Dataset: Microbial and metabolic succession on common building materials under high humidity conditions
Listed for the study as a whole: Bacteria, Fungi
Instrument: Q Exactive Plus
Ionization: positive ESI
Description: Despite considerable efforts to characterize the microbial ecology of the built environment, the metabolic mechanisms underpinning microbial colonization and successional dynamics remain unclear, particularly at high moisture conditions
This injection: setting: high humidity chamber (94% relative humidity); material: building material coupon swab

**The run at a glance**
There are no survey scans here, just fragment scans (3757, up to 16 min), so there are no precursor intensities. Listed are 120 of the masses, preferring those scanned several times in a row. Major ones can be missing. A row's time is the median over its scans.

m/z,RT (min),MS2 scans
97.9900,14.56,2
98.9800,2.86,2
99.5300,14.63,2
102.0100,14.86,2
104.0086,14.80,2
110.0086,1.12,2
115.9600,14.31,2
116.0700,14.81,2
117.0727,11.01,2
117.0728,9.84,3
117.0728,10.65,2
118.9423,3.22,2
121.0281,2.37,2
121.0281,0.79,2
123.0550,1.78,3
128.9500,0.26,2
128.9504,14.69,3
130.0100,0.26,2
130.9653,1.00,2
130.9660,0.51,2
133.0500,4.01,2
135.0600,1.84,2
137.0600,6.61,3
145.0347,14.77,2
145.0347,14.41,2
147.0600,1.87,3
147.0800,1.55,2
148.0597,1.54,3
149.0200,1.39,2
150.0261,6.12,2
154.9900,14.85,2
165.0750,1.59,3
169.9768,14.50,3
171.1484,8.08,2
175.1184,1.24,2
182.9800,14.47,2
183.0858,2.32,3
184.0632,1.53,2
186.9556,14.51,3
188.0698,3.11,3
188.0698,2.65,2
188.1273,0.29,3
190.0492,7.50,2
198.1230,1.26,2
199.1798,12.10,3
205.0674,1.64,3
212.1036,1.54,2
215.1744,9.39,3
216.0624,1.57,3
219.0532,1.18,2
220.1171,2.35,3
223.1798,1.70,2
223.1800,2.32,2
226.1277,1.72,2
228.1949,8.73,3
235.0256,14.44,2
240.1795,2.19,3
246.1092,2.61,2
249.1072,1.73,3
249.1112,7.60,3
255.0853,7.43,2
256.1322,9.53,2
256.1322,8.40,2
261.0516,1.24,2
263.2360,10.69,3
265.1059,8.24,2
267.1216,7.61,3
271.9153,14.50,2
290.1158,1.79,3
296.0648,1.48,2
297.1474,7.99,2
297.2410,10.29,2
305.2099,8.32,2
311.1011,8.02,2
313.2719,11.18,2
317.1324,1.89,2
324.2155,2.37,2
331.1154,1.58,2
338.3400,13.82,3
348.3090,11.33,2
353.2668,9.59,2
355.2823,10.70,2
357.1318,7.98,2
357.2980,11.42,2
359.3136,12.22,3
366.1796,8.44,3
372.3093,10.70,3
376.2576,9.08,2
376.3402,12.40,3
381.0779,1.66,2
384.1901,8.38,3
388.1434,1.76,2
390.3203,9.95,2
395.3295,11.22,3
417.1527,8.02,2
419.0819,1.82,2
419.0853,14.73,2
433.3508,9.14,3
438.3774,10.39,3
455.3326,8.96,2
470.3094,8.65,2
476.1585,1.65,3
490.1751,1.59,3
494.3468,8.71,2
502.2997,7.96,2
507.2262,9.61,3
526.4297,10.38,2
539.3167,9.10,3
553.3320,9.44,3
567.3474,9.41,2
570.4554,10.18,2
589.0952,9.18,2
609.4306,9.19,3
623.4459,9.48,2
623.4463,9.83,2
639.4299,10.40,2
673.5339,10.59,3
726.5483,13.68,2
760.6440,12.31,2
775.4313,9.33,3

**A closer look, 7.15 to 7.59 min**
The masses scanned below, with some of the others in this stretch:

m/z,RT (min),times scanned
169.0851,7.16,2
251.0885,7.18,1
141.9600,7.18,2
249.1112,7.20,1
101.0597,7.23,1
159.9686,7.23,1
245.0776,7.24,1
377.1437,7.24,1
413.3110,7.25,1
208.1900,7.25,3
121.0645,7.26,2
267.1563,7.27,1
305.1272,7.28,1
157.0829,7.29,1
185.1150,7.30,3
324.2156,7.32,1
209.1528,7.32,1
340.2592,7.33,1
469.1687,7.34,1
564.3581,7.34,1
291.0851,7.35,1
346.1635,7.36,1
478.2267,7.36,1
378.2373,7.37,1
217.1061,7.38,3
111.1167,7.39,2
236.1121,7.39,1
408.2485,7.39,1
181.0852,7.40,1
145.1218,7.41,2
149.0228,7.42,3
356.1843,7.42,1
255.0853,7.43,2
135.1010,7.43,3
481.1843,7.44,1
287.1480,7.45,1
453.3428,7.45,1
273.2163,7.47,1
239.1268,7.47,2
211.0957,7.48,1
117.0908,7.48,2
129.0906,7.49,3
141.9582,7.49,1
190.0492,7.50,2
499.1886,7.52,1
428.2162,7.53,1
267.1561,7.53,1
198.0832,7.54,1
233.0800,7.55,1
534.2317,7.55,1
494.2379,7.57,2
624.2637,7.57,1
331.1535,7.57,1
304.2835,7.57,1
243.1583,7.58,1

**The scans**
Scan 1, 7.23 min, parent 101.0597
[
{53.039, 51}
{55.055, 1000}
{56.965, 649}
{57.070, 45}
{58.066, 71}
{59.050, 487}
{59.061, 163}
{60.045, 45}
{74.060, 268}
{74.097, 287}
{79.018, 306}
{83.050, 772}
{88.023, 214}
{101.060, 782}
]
Likely formula C5H8O2 ([M+H]+, ion C5H9O2+). This scan alone may not settle the call.
Peak formulas, by exact mass: m/z 53.039 C4H5+ (loss of CH4O2); m/z 55.055 C4H7+ (loss of CH2O2); m/z 57.070 C4H9+ (loss of CO2); m/z 59.050 C3H7O+ (loss of C2H2O); m/z 83.050 C5H7O+ (loss of H2O); m/z 101.060 C5H9O2+ (precursor)
Chance of each structure for C5H8O2 [M+H]+: 0.31 Acetylacetone, CC(=O)CC(C)=O; 0.04 Gamma-Valerolactone, CC1CCC(=O)O1; 0.03 3,3-Dimethylacrylic acid, CC(C)=CC(=O)O; 0.03 Glutaraldehyde, O=CCCCC=O; 0.03 Tiglic acid, CC=C(C)C(=O)O; 0.56 not listed

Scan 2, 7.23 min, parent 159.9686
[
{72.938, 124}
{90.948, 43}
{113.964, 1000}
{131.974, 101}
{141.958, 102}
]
Reads as inorganic or metal-containing ion.

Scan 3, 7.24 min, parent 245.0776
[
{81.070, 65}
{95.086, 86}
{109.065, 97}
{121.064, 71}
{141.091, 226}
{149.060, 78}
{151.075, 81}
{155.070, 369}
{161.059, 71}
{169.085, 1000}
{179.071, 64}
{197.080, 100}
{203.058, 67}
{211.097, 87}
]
Ion formula probably C12H14NaO4+.
Peak formulas, by exact mass: m/z 81.070 C6H9+; m/z 95.086 C7H11+; m/z 109.065 C7H9O+; m/z 121.064 C8H9O+; m/z 141.091 C8H13O2+; m/z 149.060 C9H9O2+ (loss of C3H5NaO2); m/z 151.075 C9H11O2+ (loss of C3H3NaO2); m/z 155.070 C8H11O3+ (loss of C4H3NaO); m/z 161.059 C10H9O2+ (loss of C2H5NaO2); m/z 169.085 C9H13O3+ (loss of C3HNaO); m/z 197.080 C10H13O4+ (loss of C2HNa)

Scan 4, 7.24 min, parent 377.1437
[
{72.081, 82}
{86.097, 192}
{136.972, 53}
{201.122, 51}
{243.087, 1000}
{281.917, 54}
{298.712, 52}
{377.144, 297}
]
[M+H]+ of C17H20N4O6; best candidate, uncertain: Riboflavin, Cc1cc2nc3c(=O)[nH]c(=O)nc-3n(CC(O)C(O)C(O)CO)c2cc1C. Class: Pteridines and derivatives.
Peak formulas, by exact mass: m/z 72.081 C4H10N+; m/z 86.097 C5H12N+; m/z 201.122 C9H17N2O3+; m/z 377.144 C17H21N4O6+ (precursor)
Chance of each structure for C17H20N4O6 [M+H]+: 0.68 Riboflavin, Cc1cc2nc3c(=O)[nH]c(=O)nc-3n(CC(O)C(O)C(O)CO)c2cc1C; 0.08 Cc1cc2nc(-c3nnco3)c(=O)n(CC(O)C(O)C(O)CO)c2cc1C; 0.07 Cc1cccc2c1nc1c(=O)n(C)c(=O)nc-1n2CC(O)C(O)C(O)CO; 0.06 Cc1cc2nc3[nH]c(=O)n(CC(O)C(O)C(O)CO)c(=O)c3nc2cc1C; 0.11 not listed

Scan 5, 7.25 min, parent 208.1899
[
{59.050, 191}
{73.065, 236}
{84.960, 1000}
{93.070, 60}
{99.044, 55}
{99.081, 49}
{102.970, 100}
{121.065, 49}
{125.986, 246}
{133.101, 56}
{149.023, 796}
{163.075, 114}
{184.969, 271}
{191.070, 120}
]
Ion formula probably C10H26NO3+. Much of the strong signal is not assigned to this ion.

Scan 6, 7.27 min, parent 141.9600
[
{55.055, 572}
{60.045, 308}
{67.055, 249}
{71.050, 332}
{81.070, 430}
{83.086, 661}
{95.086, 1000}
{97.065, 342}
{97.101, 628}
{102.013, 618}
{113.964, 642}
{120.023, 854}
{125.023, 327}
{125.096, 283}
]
No annotation.

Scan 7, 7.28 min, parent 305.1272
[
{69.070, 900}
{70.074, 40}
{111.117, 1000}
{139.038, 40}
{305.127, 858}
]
By mass alone: 111.117 C8H15+, 69.070 C5H9+.

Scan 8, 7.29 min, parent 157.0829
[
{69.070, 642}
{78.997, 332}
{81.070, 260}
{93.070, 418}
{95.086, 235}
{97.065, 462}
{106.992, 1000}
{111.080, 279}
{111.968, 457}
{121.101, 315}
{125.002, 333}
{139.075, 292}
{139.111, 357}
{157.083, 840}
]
Ion formula probably C6H14NaO3+. This scan alone may not settle the call. Much of the strong signal is not assigned to this ion.

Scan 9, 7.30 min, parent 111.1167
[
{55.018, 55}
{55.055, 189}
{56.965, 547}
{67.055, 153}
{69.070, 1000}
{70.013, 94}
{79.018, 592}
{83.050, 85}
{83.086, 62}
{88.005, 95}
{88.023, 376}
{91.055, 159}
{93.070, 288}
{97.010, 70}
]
Composition C8H15+; not identified further. This scan alone may not settle the call.

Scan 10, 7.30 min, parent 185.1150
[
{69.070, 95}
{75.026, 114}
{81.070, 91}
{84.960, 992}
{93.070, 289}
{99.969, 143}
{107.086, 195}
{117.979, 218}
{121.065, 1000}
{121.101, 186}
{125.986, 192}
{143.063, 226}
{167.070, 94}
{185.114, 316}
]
By mass alone: 121.101 C9H13+.

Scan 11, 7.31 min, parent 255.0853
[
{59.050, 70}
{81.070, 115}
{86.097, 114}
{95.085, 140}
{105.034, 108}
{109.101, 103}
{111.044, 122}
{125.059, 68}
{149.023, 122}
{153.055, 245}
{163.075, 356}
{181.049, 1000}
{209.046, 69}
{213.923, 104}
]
By mass alone: 153.055 C8H9O3+, 109.101 C8H13+, 95.085 C7H11+, 81.070 C6H9+, 59.050 C3H7O+.

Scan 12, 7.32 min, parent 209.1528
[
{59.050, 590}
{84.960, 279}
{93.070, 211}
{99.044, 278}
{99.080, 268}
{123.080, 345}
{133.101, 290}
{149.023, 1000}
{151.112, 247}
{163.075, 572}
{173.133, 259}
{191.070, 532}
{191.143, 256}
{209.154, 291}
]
Likely formula C13H20O2 ([M+H]+, ion C13H21O2+).
Peak formulas, by exact mass: m/z 59.050 C3H7O+; m/z 93.070 C7H9+; m/z 99.044 C5H7O2+; m/z 99.080 C6H11O+; m/z 123.080 C8H11O+ (loss of C5H10O); m/z 133.101 C10H13+ (loss of C3H8O2); m/z 151.112 C10H15O+ (loss of C3H6O); m/z 173.133 C13H17+ (loss of 2 H2O); m/z 191.143 C13H19O+ (loss of H2O); m/z 209.154 C13H21O2+ (precursor)

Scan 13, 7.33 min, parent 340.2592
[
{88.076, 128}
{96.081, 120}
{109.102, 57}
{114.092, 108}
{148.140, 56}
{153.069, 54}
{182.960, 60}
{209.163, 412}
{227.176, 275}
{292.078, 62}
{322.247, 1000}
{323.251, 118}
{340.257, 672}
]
[M+H]+ of C18H33N3O3, probably O=C1CCCCCNC(=O)CCCCCNC(=O)CCCCCN1.
Peak formulas, by exact mass: m/z 88.076 C4H10NO+; m/z 96.081 C6H10N+; m/z 114.092 C6H12NO+; m/z 227.176 C12H23N2O2+; m/z 322.247 C18H32N3O2+ (loss of H2O); m/z 340.257 C18H34N3O3+ (precursor)
Chance of each structure for C18H33N3O3 [M+H]+: 0.74 O=C1CCCCCNC(=O)CCCCCNC(=O)CCCCCN1; 0.26 not listed

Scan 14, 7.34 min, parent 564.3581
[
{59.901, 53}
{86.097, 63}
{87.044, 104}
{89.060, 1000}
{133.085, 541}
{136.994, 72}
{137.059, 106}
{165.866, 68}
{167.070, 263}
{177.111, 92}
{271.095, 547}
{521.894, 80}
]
[M+NH4]+ of C24H50O13; best candidate, uncertain: dodecaethylene glycol, OCCOCCOCCOCCOCCOCCOCCOCCOCCOCCOCCOCCO. Class: Organooxygen compounds.
Peak formulas, by exact mass: m/z 87.044 C4H7O2+; m/z 89.060 C4H9O2+; m/z 133.085 C6H13O3+; m/z 137.059 C8H9O2+; m/z 167.070 C9H11O3+; m/z 271.095 C16H15O4+
Chance of each structure for C24H50O13 [M+NH4]+: 0.67 dodecaethylene glycol, OCCOCCOCCOCCOCCOCCOCCOCCOCCOCCOCCOCCO; 0.04 OCCOCCOCCOCCOCCOCCCCOCCOCCOCCOCCOCCOO; 0.29 not listed

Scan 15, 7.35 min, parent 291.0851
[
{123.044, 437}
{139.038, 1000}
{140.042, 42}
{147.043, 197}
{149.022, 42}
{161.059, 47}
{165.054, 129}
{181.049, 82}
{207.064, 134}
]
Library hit: epicatechin; C15H14O6; [M+H]+; Oc1cc(O)c2c(c1)OC(c1ccc(O)c(O)c1)C(O)C2. The spectrum does not separate it from 3`,4,4`,5,7-Pentahydroxyflavan (Oc1cc(O)c2c(c1)OC(c1ccc(O)c(O)c1)CC2O). Compound class: Flavonoids.
Peak formulas, by exact mass: m/z 123.044 C7H7O2+; m/z 139.038 C7H7O3+; m/z 147.043 C9H7O2+; m/z 161.059 C10H9O2+; m/z 165.054 C9H9O3+; m/z 181.049 C9H9O4+; m/z 207.064 C11H11O4+ (loss of C4H4O2)

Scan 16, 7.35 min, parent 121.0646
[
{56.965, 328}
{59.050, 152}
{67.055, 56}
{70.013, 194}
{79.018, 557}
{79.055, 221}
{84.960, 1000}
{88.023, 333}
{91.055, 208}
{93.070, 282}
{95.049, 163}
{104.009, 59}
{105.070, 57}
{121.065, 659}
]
Composition C8H9O+; not identified further.

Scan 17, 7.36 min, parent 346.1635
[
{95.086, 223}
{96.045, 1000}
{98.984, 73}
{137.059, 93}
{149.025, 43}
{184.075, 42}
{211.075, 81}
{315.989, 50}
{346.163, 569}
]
Ion formula probably C19H24NO5+.
Peak formulas, by exact mass: m/z 95.086 C7H11+; m/z 96.045 C5H6NO+; m/z 137.059 C8H9O2+; m/z 184.075 C12H10NO+; m/z 211.075 C14H11O2+; m/z 346.163 C19H24NO5+ (precursor)

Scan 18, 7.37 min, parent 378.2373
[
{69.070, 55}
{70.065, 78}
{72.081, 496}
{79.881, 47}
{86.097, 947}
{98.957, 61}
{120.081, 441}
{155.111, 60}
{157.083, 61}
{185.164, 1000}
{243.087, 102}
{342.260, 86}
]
Tentatively Val-Ile-Phe, CCC(C)C(NC(=O)C(N)C(C)C)C(=O)NC(Cc1ccccc1)C(=O)O or a related isomer (C20H31N3O4, [M+H]+).
Peak formulas, by exact mass: m/z 69.070 C5H9+; m/z 70.065 C4H8N+; m/z 72.081 C4H10N+; m/z 86.097 C5H12N+; m/z 120.081 C8H10N+; m/z 185.164 C10H21N2O+

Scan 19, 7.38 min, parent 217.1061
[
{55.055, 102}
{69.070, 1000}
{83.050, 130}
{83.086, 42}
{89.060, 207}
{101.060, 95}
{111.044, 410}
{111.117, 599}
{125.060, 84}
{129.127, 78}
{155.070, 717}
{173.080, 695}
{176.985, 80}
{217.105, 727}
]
Mass differences fit C6H10O5 to 55.055. Formula candidates: C10H17O5+ 0.88. Top candidate: [M+H]+ of C10H16O5. Assuming C10H17O5+: assigned ions: 173.080 C8H13O4+, 155.070 C8H11O3+, 129.127 C8H17O+, 125.060 C7H9O2+, 111.117 C8H15+, 111.044 C6H7O2+, 101.060 C5H9O2+, 89.060 C4H9O2+, 83.086 C6H11+, 83.050 C5H7O+, 69.070 C5H9+, 55.055 C4H7+. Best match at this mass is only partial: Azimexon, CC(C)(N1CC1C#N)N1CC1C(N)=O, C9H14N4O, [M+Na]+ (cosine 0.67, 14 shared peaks).

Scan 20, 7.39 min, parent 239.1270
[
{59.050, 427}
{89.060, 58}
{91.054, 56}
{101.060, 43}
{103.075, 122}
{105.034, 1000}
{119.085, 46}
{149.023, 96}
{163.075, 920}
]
Likely formula C13H18O4 ([M+H]+, ion C13H19O4+).
Peak formulas, by exact mass: m/z 59.050 C3H7O+; m/z 89.060 C4H9O2+; m/z 91.054 C7H7+; m/z 101.060 C5H9O2+; m/z 103.075 C5H11O2+; m/z 105.034 C7H5O+; m/z 119.085 C9H11+; m/z 163.075 C10H11O2+ (loss of C3H8O2)
Chance of each structure for C13H18O4 [M+H]+: 0.14 2-[2-(2-methoxyethoxy)ethoxy]-1-phenylethanone, COCCOCCOCC(=O)c1ccccc1; 0.09 1-(2-hydroxypropoxy)propan-2-yl benzoate, CC(O)COCC(C)OC(=O)c1ccccc1; 0.77 not listed

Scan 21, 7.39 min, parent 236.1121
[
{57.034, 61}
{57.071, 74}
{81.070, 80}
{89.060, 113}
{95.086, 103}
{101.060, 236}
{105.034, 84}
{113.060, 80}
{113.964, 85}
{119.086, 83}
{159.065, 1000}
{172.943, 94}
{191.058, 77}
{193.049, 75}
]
[M+NH4]+ of C9H14O6; best candidate, uncertain: triacetin, CC(=O)OCC(COC(C)=O)OC(C)=O. Class: Carboxylic acids and derivatives.
Peak formulas, by exact mass: m/z 57.034 C3H5O+; m/z 57.071 C4H9+; m/z 81.070 C6H9+; m/z 89.060 C4H9O2+; m/z 95.086 C7H11+; m/z 101.060 C5H9O2+; m/z 105.034 C7H5O+; m/z 113.060 C6H9O2+; m/z 159.065 C7H11O4+ (loss of C2H7NO2)
Chance of each structure for C9H14O6 [M+NH4]+: 0.70 triacetin, CC(=O)OCC(COC(C)=O)OC(C)=O; 0.06 1,1-diacetyloxypropan-2-yl acetate, CC(=O)OC(C)C(OC(C)=O)OC(C)=O; 0.24 not listed

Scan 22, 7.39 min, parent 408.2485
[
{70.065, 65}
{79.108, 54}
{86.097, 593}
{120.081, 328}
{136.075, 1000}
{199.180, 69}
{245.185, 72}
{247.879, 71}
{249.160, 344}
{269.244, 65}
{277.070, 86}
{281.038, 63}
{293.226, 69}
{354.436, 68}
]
Likely formula C21H33N3O5 ([M+H]+, ion C21H34N3O5+).
Peak formulas, by exact mass: m/z 70.065 C4H8N+; m/z 86.097 C5H12N+; m/z 120.081 C8H10N+; m/z 136.075 C8H10NO+; m/z 199.180 C11H23N2O+; m/z 245.185 C12H25N2O3+; m/z 249.160 C14H21N2O2+
Chance of each structure for C21H33N3O5 [M+H]+: 0.19 Tyr-Leu-Leu, CC(C)CC(NC(=O)C(CC(C)C)NC(=O)C(N)Cc1ccc(O)cc1)C(=O)O; 0.12 Neurotensin 11-13, CCC(C)C(NC(=O)C(N)Cc1ccc(O)cc1)C(=O)NC(CC(C)C)C(=O)O; 0.05 Tyr-Leu-Ile, CCC(C)C(NC(=O)C(CC(C)C)NC(=O)C(N)Cc1ccc(O)cc1)C(=O)O; 0.64 not listed

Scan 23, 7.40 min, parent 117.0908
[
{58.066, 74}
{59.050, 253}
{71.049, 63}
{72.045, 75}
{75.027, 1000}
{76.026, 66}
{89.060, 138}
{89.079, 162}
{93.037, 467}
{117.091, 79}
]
Likely formula C6H12O2 ([M+H]+, ion C6H13O2+). Much of the strong signal is not assigned to this ion.

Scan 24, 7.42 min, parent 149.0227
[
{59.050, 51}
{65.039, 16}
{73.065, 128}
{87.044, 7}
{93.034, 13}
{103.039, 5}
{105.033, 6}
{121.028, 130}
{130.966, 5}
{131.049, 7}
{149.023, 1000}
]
Composition C8H5O3+; not identified further. This scan alone may not settle the call.

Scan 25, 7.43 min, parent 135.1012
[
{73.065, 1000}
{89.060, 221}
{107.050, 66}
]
[M+H]+ of C6H14O3, probably 2-(2-Ethoxyethoxy)ethanol, CCOCCOCCO. Class: Organooxygen compounds.
Peak formulas, by exact mass: m/z 73.065 C4H9O+ (*CCOCC); m/z 89.060 C4H9O2+ (loss of C2H6O)
Chance of each structure for C6H14O3 [M+H]+: 0.80 2-(2-Ethoxyethoxy)ethanol, CCOCCOCCO; 0.20 not listed

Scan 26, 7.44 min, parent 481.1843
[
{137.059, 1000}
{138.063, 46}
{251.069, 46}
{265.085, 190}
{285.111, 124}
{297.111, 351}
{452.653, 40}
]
Ion formula probably C27H29O8+.
Peak formulas, by exact mass: m/z 137.059 C8H9O2+; m/z 251.069 C16H11O3+; m/z 265.085 C17H13O3+; m/z 285.111 C17H17O4+; m/z 297.111 C18H17O4+

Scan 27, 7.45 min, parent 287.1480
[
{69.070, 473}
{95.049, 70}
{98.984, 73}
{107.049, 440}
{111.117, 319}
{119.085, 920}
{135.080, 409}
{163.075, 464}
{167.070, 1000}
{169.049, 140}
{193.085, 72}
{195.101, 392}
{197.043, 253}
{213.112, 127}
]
Likely formula C14H22O6 ([M+H]+, ion C14H23O6+).
Peak formulas, by exact mass: m/z 69.070 C5H9+; m/z 95.049 C6H7O+; m/z 107.049 C7H7O+; m/z 111.117 C8H15+; m/z 119.085 C9H11+; m/z 135.080 C9H11O+; m/z 167.070 C9H11O3+; m/z 169.049 C8H9O4+; m/z 193.085 C11H13O3+; m/z 195.101 C11H15O3+ (loss of C3H8O3); m/z 213.112 C11H17O4+ (loss of C3H6O2)
Chance of each structure for C14H22O6 [M+H]+: 0.24 COc1cc(CCCO)cc(OC)c1OC(CO)CO; 0.76 not listed

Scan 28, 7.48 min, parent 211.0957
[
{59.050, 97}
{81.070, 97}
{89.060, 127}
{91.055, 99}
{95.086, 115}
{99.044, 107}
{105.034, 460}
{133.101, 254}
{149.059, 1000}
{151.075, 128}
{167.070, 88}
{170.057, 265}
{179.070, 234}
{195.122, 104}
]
Likely formula C11H14O4 ([M+H]+, ion C11H15O4+).
Peak formulas, by exact mass: m/z 59.050 C3H7O+; m/z 81.070 C6H9+; m/z 89.060 C4H9O2+; m/z 91.055 C7H7+; m/z 95.086 C7H11+; m/z 99.044 C5H7O2+; m/z 105.034 C7H5O+; m/z 133.101 C10H13+ (loss of CH2O4); m/z 149.059 C9H9O2+ (loss of C2H6O2); m/z 151.075 C9H11O2+ (loss of C2H4O2); m/z 167.070 C9H11O3+ (loss of C2H4O); m/z 170.057 C8H10O4+•; m/z 179.070 C10H11O3+ (loss of CH4O)
Chance of each structure for C11H14O4 [M+H]+: 0.21 2-(methoxymethoxy)ethyl benzoate, COCOCCOC(=O)c1ccccc1; 0.16 2-(2-Hydroxyethoxy)ethyl benzoate, O=C(OCCOCCO)c1ccccc1; 0.63 not listed

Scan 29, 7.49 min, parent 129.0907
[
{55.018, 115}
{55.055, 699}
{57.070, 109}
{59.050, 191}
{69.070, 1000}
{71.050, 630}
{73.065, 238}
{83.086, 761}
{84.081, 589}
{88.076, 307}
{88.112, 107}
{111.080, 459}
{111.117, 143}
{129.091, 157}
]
Mass differences fit H2O to 111.080, CH2O2 to 83.086, C2H4O2 to 69.070. By mass alone: 111.080 C7H11O+, 88.076 C4H10NO+, 84.081 C5H10N+, 83.086 C6H11+, 73.065 C4H9O+, 71.050 C4H7O+, 69.070 C5H9+, 59.050 C3H7O+, 57.070 C4H9+, 55.055 C4H7+, 55.018 C3H3O+. Commonly read as 84.081 (lysine or pipecolate immonium), though other structures fit.

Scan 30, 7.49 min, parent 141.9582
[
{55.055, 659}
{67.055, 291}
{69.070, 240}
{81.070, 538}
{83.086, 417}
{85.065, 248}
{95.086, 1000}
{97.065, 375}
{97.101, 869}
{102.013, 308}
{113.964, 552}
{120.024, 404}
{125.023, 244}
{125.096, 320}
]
Mass differences fit CO to 113.964.

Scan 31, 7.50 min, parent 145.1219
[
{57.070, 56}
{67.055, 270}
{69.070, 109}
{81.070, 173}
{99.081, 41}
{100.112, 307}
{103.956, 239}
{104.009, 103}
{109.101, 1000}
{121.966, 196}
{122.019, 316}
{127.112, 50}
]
Likely formula C8H16O2 ([M+H]+, ion C8H17O2+).
Peak formulas, by exact mass: m/z 57.070 C4H9+ (loss of C4H8O2); m/z 67.055 C5H7+; m/z 69.070 C5H9+ (loss of C3H8O2); m/z 81.070 C6H9+; m/z 99.081 C6H11O+ (loss of C2H6O); m/z 109.101 C8H13+ (loss of 2 H2O); m/z 127.112 C8H15O+ (loss of H2O)

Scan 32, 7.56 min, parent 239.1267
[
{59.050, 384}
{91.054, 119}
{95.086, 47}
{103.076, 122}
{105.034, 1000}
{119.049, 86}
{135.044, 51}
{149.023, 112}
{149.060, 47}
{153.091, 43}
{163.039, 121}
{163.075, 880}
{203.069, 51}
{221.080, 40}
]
Likely formula C13H18O4 ([M+H]+, ion C13H19O4+).
Peak formulas, by exact mass: m/z 59.050 C3H7O+; m/z 91.054 C7H7+; m/z 95.086 C7H11+; m/z 103.076 C5H11O2+; m/z 105.034 C7H5O+; m/z 119.049 C8H7O+; m/z 135.044 C8H7O2+; m/z 149.060 C9H9O2+ (loss of C4H10O2); m/z 153.091 C9H13O2+ (loss of C4H6O2); m/z 163.075 C10H11O2+ (loss of C3H8O2)
Chance of each structure for C13H18O4 [M+H]+: 0.14 2-[2-(2-methoxyethoxy)ethoxy]-1-phenylethanone, COCCOCCOCC(=O)c1ccccc1; 0.09 1-(2-hydroxypropoxy)propan-2-yl benzoate, CC(O)COCC(C)OC(=O)c1ccccc1; 0.77 not listed

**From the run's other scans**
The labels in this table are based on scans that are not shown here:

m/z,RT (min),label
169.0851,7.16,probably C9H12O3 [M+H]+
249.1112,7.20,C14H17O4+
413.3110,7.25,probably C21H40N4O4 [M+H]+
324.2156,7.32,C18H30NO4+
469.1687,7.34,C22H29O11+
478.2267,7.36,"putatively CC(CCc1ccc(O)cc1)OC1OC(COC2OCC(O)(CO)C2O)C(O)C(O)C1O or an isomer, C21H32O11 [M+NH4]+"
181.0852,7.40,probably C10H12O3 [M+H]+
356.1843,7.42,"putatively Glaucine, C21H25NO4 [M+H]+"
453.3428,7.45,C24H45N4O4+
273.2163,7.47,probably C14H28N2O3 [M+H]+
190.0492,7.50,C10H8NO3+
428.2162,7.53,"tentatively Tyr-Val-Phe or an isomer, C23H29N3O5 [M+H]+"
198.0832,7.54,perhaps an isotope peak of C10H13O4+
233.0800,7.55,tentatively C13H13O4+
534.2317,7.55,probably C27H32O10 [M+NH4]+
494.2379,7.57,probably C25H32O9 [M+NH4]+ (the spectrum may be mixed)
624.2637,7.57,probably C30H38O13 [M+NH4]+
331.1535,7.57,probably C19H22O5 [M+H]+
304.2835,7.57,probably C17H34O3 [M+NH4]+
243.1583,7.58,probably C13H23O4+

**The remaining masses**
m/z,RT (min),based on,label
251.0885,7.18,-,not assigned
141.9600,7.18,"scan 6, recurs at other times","not assigned (perhaps background, or a peak's tail)"
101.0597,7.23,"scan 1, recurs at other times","probably C5H8O2 [M+H]+ (perhaps background, or a peak's tail)"
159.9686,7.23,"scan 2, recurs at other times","probably an inorganic or metal-containing ion (perhaps background, or a peak's tail)"
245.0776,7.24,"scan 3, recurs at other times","tentatively C12H14NaO4+ (perhaps background, or a peak's tail)"
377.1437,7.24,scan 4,"tentatively Riboflavin, C17H20N4O6 [M+H]+"
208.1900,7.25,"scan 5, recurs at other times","tentatively C10H26NO3+ (the spectrum may be mixed) (perhaps background, or a peak's tail)"
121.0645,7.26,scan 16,probably C8H9O+
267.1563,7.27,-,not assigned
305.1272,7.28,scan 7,not assigned
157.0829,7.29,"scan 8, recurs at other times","tentatively C6H14NaO3+ (the spectrum may be mixed) (perhaps background, or a peak's tail)"
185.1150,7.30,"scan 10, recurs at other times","not assigned (perhaps background, or a peak's tail)"
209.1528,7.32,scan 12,probably C13H20O2 [M+H]+
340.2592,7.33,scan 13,"likely O=C1CCCCCNC(=O)CCCCCNC(=O)CCCCCN1, C18H33N3O3 [M+H]+, usually a lab contaminant"
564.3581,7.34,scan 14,"tentatively dodecaethylene glycol, C24H50O13 [M+NH4]+, usually a lab contaminant"
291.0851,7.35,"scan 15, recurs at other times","putatively epicatechin or an isomer, C15H14O6 [M+H]+ (perhaps background, or a peak's tail)"
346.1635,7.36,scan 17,tentatively C19H24NO5+
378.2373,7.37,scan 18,"tentatively Val-Ile-Phe or an isomer, C20H31N3O4 [M+H]+"
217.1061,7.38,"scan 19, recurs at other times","not assigned (perhaps background, or a peak's tail)"
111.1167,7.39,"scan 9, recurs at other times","probably C8H15+ (perhaps background, or a peak's tail)"
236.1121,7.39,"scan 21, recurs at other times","tentatively triacetin, C9H14O6 [M+NH4]+ (perhaps background, or a peak's tail)"
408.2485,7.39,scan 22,probably C21H33N3O5 [M+H]+
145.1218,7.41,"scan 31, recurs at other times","probably C8H16O2 [M+H]+ (perhaps background, or a peak's tail)"
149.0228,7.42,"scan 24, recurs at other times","probably C8H5O3+ (perhaps background, or a peak's tail)"
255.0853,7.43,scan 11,not assigned
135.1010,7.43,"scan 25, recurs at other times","likely 2-(2-Ethoxyethoxy)ethanol, C6H14O3 [M+H]+, usually a lab contaminant (perhaps background, or a peak's tail)"
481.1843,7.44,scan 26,tentatively C27H29O8+
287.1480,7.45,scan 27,probably C14H22O6 [M+H]+
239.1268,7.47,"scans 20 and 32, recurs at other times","probably C13H18O4 [M+H]+ (perhaps background, or a peak's tail)"
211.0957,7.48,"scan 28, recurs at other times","probably C11H14O4 [M+H]+ (perhaps background, or a peak's tail)"
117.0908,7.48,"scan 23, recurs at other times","probably C6H12O2 [M+H]+ (the spectrum may be mixed) (perhaps background, or a peak's tail)"
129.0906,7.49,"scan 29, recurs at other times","not assigned (perhaps background, or a peak's tail)"
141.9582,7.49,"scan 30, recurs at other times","not assigned (perhaps background, or a peak's tail)"
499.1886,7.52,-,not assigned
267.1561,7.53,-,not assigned